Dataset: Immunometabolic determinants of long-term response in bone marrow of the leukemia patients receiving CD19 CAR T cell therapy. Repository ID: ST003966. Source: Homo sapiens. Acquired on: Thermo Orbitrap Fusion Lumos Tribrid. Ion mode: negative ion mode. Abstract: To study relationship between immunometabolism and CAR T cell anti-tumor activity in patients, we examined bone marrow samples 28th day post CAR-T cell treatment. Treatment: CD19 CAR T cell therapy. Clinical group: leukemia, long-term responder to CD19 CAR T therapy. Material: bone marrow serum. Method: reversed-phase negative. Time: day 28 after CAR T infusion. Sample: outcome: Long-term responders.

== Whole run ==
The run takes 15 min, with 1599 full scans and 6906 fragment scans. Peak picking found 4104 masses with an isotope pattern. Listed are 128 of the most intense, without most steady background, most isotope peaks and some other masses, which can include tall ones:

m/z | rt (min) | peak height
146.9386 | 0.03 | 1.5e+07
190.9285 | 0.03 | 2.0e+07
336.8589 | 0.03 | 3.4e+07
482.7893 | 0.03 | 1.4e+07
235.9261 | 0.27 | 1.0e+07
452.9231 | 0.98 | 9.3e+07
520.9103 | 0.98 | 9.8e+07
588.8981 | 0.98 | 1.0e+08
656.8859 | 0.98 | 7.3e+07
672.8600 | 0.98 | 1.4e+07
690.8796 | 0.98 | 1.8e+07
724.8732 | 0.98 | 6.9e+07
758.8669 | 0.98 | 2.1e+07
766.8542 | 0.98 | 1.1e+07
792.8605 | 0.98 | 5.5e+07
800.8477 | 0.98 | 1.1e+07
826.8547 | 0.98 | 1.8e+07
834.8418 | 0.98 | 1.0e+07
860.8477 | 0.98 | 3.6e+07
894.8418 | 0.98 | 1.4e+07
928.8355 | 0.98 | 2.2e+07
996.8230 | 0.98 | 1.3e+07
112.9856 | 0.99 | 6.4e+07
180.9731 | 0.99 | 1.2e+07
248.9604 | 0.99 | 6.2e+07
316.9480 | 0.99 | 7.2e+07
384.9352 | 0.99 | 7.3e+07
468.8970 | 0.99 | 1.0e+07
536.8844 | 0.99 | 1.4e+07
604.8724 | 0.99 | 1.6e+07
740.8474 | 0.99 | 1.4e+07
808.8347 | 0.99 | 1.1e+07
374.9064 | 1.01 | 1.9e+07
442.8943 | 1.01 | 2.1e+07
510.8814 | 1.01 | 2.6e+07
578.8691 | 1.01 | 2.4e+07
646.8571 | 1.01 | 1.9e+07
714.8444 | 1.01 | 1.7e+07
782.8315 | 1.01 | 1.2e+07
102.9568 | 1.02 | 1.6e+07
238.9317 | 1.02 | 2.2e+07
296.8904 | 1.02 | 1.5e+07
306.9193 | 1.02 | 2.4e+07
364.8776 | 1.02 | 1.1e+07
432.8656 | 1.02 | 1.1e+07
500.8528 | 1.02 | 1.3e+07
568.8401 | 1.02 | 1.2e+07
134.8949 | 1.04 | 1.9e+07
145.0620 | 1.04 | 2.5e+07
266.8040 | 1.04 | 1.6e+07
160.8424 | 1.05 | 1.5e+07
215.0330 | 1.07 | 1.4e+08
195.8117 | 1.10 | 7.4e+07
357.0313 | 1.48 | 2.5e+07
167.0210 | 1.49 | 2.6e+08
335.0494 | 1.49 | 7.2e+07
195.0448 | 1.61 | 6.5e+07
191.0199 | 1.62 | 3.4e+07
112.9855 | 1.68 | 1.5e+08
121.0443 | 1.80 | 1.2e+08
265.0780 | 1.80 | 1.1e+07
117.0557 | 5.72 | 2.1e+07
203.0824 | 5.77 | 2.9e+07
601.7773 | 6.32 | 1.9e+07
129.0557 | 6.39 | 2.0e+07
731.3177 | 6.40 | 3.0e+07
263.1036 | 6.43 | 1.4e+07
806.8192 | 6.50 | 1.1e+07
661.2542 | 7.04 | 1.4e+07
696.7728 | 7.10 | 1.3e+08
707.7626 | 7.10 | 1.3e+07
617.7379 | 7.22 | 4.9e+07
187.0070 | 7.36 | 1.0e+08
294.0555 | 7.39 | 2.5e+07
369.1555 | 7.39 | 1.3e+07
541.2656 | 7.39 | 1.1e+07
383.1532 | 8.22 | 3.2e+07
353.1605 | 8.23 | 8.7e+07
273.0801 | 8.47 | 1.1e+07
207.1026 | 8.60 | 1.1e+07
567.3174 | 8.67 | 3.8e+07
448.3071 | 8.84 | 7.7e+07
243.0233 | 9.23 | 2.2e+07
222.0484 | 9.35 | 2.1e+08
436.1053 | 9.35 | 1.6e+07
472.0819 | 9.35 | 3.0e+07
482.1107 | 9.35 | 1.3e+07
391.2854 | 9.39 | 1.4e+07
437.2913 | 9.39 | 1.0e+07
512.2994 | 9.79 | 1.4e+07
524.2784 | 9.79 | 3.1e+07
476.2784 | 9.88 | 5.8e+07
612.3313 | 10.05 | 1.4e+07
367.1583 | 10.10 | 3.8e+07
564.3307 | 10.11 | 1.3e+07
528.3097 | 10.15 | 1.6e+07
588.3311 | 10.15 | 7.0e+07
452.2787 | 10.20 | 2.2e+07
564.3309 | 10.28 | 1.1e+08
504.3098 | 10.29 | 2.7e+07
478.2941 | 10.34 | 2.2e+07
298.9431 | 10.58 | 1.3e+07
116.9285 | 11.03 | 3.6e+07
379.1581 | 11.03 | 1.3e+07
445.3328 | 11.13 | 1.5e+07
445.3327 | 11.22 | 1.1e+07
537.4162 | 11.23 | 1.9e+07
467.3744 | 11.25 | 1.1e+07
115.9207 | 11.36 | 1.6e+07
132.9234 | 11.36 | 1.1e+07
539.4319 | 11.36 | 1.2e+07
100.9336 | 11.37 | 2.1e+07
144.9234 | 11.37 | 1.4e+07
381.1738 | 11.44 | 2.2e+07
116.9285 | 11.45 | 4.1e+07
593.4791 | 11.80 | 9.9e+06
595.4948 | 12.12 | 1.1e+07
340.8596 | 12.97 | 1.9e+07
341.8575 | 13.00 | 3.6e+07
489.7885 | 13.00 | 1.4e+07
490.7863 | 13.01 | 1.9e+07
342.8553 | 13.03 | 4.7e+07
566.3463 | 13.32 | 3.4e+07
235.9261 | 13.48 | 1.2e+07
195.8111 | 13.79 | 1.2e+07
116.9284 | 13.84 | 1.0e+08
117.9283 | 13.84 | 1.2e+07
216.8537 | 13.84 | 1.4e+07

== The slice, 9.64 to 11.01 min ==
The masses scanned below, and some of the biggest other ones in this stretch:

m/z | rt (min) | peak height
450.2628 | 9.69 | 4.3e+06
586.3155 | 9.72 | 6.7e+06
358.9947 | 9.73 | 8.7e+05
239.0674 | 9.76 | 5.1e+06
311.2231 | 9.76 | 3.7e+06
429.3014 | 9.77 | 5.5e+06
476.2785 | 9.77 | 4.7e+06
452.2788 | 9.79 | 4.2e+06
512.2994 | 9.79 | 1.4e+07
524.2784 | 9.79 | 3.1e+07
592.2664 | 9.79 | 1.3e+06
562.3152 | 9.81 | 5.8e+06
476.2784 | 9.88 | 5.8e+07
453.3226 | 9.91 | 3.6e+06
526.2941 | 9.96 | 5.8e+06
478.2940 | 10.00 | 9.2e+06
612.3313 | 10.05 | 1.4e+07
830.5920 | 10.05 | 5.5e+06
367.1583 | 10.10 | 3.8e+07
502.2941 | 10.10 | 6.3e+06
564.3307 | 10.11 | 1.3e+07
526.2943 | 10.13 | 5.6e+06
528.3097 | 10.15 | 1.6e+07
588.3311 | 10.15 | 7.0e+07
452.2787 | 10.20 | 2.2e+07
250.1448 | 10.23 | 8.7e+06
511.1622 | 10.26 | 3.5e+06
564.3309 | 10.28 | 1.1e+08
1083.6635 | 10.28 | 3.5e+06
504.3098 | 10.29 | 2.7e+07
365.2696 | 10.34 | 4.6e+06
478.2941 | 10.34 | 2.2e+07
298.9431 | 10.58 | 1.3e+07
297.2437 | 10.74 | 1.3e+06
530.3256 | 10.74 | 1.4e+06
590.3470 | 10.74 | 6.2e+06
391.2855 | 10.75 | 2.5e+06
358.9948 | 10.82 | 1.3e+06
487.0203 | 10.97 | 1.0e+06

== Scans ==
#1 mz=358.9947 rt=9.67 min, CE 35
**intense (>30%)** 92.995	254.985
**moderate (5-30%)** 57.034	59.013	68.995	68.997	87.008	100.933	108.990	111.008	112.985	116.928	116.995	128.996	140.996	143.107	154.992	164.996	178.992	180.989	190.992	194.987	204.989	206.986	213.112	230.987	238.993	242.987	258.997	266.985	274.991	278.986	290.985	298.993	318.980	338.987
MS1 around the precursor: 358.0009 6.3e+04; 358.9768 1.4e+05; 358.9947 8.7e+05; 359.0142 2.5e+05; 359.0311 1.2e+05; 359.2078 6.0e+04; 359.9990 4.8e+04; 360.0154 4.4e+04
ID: Likely metal adduct ion.

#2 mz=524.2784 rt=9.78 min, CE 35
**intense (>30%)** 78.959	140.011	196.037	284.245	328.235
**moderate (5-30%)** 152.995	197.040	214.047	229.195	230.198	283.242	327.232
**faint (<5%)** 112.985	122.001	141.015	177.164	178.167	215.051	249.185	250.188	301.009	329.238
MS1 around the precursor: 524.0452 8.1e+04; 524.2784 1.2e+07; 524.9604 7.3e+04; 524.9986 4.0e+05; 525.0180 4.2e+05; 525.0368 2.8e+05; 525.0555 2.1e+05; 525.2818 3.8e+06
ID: Level 3: LPE 22:6 | C27H44NO7P | [M-H]-.

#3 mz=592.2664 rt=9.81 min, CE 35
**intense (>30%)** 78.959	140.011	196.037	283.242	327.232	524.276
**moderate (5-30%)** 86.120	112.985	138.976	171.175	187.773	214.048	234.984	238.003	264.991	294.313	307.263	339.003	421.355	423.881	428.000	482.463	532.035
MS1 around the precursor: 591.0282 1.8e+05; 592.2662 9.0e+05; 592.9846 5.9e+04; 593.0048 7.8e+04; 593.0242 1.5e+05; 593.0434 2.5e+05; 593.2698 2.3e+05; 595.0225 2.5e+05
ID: Comes out with scan 2, and together they fit one molecule, C27H44NO7P, as [M-H]- there and [M-H+HCOONa]- here. A weak lead: LPE 22:6, C27H44NO7P, [M-H+HCOONa]-. This ion alone may not settle the call.

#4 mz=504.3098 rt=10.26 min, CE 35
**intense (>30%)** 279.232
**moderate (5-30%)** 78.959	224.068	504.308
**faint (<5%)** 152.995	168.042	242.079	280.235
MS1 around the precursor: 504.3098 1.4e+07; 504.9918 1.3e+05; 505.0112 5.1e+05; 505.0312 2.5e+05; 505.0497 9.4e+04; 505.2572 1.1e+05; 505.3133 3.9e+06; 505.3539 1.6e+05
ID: The ion is C25H47NO7P-. Class: Glycerophospholipids.

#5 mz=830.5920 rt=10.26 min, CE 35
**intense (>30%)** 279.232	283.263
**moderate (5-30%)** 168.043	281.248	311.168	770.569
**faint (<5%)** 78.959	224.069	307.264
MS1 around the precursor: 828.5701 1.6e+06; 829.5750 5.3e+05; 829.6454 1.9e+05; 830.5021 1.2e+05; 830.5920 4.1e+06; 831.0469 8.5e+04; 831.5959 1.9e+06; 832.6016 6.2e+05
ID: Level 3: PC 36:2 | C44H84NO8P | [M+HCOO]-.

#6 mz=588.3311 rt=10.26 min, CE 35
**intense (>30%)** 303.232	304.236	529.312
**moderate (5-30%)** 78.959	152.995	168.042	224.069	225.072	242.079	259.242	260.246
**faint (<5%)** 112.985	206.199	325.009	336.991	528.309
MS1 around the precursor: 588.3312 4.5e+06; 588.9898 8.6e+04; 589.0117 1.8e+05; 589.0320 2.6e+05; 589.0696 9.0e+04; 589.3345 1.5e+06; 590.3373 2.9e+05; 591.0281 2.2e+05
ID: Fragments: 259.242 C19H31-, 242.079 C7H17NO6P-, 224.069 C7H15NO5P-, 168.042 C4H11NO4P-, 152.995 C3H6O5P-, 78.959 O3P-. Lipid: LPC 20:4 (C28H50NO7P, [M+HCOO]-).

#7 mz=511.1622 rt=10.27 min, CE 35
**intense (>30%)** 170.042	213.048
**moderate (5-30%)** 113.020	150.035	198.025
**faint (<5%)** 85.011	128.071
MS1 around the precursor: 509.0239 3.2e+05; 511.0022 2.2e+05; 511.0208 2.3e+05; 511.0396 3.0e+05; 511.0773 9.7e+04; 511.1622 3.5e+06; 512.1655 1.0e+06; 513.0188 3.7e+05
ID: Candidate ion formulas, none certain: C26H25F2N4O3S- 0.46.

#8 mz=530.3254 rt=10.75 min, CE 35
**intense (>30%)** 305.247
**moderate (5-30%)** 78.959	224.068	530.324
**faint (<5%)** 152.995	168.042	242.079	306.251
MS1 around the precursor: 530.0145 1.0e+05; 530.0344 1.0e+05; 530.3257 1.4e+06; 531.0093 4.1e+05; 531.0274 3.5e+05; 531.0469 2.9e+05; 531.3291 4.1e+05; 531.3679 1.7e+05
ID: Peaks explained: 305.247 C20H33O2-, 224.068 C7H15NO5P-, 78.959 O3P-. Likely formula C27H50NO7P ([M-H]-, ion C27H49NO7P-). Class: Glycerophospholipids. The spectrum may be mixed.
Possible structures for C27H50NO7P [M-H]- (probability): CCCCCCCCC=CCC=CCC=CCCCC(=O)OCC(O)COP(=O)(O)OCCN(C)C (in silico): 12%; not listed: 88%

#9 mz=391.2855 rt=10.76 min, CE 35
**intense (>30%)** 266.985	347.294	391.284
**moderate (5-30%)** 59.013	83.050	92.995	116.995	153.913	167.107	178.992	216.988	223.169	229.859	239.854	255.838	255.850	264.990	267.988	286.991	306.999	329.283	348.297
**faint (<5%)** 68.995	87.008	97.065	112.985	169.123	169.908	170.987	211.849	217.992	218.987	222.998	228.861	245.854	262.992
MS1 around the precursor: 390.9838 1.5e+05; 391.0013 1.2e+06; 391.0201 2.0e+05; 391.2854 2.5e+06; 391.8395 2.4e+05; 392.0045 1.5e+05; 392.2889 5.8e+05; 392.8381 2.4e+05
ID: Precursor loses CO2 to 347.294. Likely formula C24H40O4 ([M-H]-, ion C24H39O4-).

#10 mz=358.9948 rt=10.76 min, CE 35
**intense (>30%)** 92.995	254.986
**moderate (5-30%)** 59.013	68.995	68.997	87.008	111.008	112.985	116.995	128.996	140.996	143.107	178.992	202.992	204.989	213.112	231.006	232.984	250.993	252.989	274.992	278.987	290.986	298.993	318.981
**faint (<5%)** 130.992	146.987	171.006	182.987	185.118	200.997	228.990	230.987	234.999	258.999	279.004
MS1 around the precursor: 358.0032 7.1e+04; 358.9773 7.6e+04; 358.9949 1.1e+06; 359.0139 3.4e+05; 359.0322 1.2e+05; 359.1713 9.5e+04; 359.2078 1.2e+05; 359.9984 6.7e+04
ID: Likely metal adduct ion. This scan alone may not settle the call.

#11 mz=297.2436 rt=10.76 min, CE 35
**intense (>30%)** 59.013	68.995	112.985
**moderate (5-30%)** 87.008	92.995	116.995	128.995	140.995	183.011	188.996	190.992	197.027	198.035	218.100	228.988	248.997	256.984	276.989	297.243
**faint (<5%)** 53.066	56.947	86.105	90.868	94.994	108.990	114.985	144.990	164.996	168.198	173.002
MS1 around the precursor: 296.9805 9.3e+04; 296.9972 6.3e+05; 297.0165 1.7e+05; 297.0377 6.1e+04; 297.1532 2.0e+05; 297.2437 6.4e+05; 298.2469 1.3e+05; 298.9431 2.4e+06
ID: Tentative composition C18H33O3-. May be an in-source fragment. Much of the strong signal is not assigned to this ion. The spectrum may be mixed.

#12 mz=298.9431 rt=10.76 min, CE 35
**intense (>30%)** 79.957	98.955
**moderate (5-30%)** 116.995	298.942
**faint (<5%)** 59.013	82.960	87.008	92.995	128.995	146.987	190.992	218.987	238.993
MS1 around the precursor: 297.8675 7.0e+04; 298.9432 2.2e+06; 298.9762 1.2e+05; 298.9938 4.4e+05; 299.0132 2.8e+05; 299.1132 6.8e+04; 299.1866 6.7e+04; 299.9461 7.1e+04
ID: Likely inorganic or metal-containing ion.

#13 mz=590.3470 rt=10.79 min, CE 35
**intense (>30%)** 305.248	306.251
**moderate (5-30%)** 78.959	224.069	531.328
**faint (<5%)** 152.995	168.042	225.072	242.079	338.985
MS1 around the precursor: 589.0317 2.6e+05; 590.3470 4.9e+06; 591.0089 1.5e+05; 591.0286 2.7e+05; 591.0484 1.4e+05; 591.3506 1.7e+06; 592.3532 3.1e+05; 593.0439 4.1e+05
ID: Peaks explained: 242.079 C7H17NO6P-, 224.069 C7H15NO5P-, 168.042 C4H11NO4P-, 78.959 O3P-. Tentative composition C29H53NO9P-. Much of the strong signal is not assigned to this ion.

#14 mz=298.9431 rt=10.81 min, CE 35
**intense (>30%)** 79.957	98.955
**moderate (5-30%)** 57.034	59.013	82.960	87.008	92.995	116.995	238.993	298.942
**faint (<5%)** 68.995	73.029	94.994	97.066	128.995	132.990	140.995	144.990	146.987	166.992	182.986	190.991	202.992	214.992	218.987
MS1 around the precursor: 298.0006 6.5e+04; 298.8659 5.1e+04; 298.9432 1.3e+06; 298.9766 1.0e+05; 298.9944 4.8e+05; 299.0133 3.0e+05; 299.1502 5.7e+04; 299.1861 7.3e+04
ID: Likely inorganic or metal-containing ion.

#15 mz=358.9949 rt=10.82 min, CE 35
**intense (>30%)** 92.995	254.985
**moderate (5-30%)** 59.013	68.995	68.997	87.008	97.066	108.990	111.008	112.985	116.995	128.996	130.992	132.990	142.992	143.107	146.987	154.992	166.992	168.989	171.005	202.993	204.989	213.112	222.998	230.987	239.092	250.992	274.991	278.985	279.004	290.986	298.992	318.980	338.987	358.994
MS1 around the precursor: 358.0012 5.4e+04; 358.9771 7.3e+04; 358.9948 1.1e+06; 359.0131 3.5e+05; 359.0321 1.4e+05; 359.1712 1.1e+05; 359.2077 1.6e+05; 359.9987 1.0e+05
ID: Likely metal adduct ion. This scan alone may not settle the call.

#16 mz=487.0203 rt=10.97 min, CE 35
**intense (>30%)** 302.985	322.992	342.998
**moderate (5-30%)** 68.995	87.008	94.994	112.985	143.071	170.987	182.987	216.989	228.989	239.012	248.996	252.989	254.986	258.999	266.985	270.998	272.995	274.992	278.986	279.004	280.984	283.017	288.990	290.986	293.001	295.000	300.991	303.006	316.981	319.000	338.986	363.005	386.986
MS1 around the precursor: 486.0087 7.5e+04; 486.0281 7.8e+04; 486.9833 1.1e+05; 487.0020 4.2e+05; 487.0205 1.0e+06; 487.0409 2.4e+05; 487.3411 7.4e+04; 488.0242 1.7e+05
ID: Unknown.

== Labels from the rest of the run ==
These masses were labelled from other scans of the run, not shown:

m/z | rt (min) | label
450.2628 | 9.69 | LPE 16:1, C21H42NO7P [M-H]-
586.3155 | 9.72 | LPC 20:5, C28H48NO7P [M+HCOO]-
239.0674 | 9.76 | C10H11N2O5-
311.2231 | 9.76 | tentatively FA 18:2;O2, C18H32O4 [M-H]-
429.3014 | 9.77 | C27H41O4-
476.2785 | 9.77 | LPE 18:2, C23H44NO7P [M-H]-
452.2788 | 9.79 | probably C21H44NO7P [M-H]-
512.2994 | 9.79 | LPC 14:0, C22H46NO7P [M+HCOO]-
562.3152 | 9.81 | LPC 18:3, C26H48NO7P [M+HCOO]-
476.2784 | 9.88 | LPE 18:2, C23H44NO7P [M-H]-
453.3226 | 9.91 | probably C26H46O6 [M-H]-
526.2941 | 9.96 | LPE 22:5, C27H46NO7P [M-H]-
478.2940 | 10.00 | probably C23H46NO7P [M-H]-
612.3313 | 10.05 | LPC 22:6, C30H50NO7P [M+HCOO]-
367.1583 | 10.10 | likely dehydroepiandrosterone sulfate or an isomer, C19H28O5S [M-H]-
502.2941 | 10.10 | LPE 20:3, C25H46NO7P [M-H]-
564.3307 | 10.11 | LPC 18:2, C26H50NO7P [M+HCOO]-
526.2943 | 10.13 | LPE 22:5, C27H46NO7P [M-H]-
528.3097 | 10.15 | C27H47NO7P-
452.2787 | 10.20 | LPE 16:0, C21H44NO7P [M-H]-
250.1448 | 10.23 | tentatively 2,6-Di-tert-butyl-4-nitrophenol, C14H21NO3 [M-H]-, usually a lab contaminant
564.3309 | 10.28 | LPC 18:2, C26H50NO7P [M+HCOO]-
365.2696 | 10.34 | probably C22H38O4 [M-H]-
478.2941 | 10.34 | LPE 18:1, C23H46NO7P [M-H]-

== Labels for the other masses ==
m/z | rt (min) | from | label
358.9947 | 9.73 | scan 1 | probably a metal adduct ion
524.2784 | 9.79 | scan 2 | LPE 22:6, C27H44NO7P [M-H]-
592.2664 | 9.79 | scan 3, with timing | probably [M-H+HCOONa]- of the molecule that gives 524.2784 (LPE 22:6)
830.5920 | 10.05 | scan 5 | PC 36:2, C44H84NO8P [M+HCOO]-
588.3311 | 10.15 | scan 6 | LPC 20:4, C28H50NO7P [M+HCOO]-
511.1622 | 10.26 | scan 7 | unknown
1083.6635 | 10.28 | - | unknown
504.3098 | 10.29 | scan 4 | C25H47NO7P-
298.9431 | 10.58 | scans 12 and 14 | probably an inorganic or metal-containing ion
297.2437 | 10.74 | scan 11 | tentatively C18H33O3- (the spectrum may be mixed)
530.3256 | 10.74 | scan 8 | probably C27H50NO7P [M-H]- (the spectrum may be mixed)
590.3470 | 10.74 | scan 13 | tentatively C29H53NO9P- (the spectrum may be mixed)
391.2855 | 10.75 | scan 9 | probably C24H40O4 [M-H]-
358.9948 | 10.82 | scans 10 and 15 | probably a metal adduct ion
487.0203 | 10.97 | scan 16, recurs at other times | unknown (perhaps background, or a peak's tail)

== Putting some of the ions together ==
- At 9.79 min, 2 masses probably come from one molecule, LPE 22:6 (C27H44NO7P): 524.2784 [M-H]- and 592.2664 [M-H+HCOONa]-.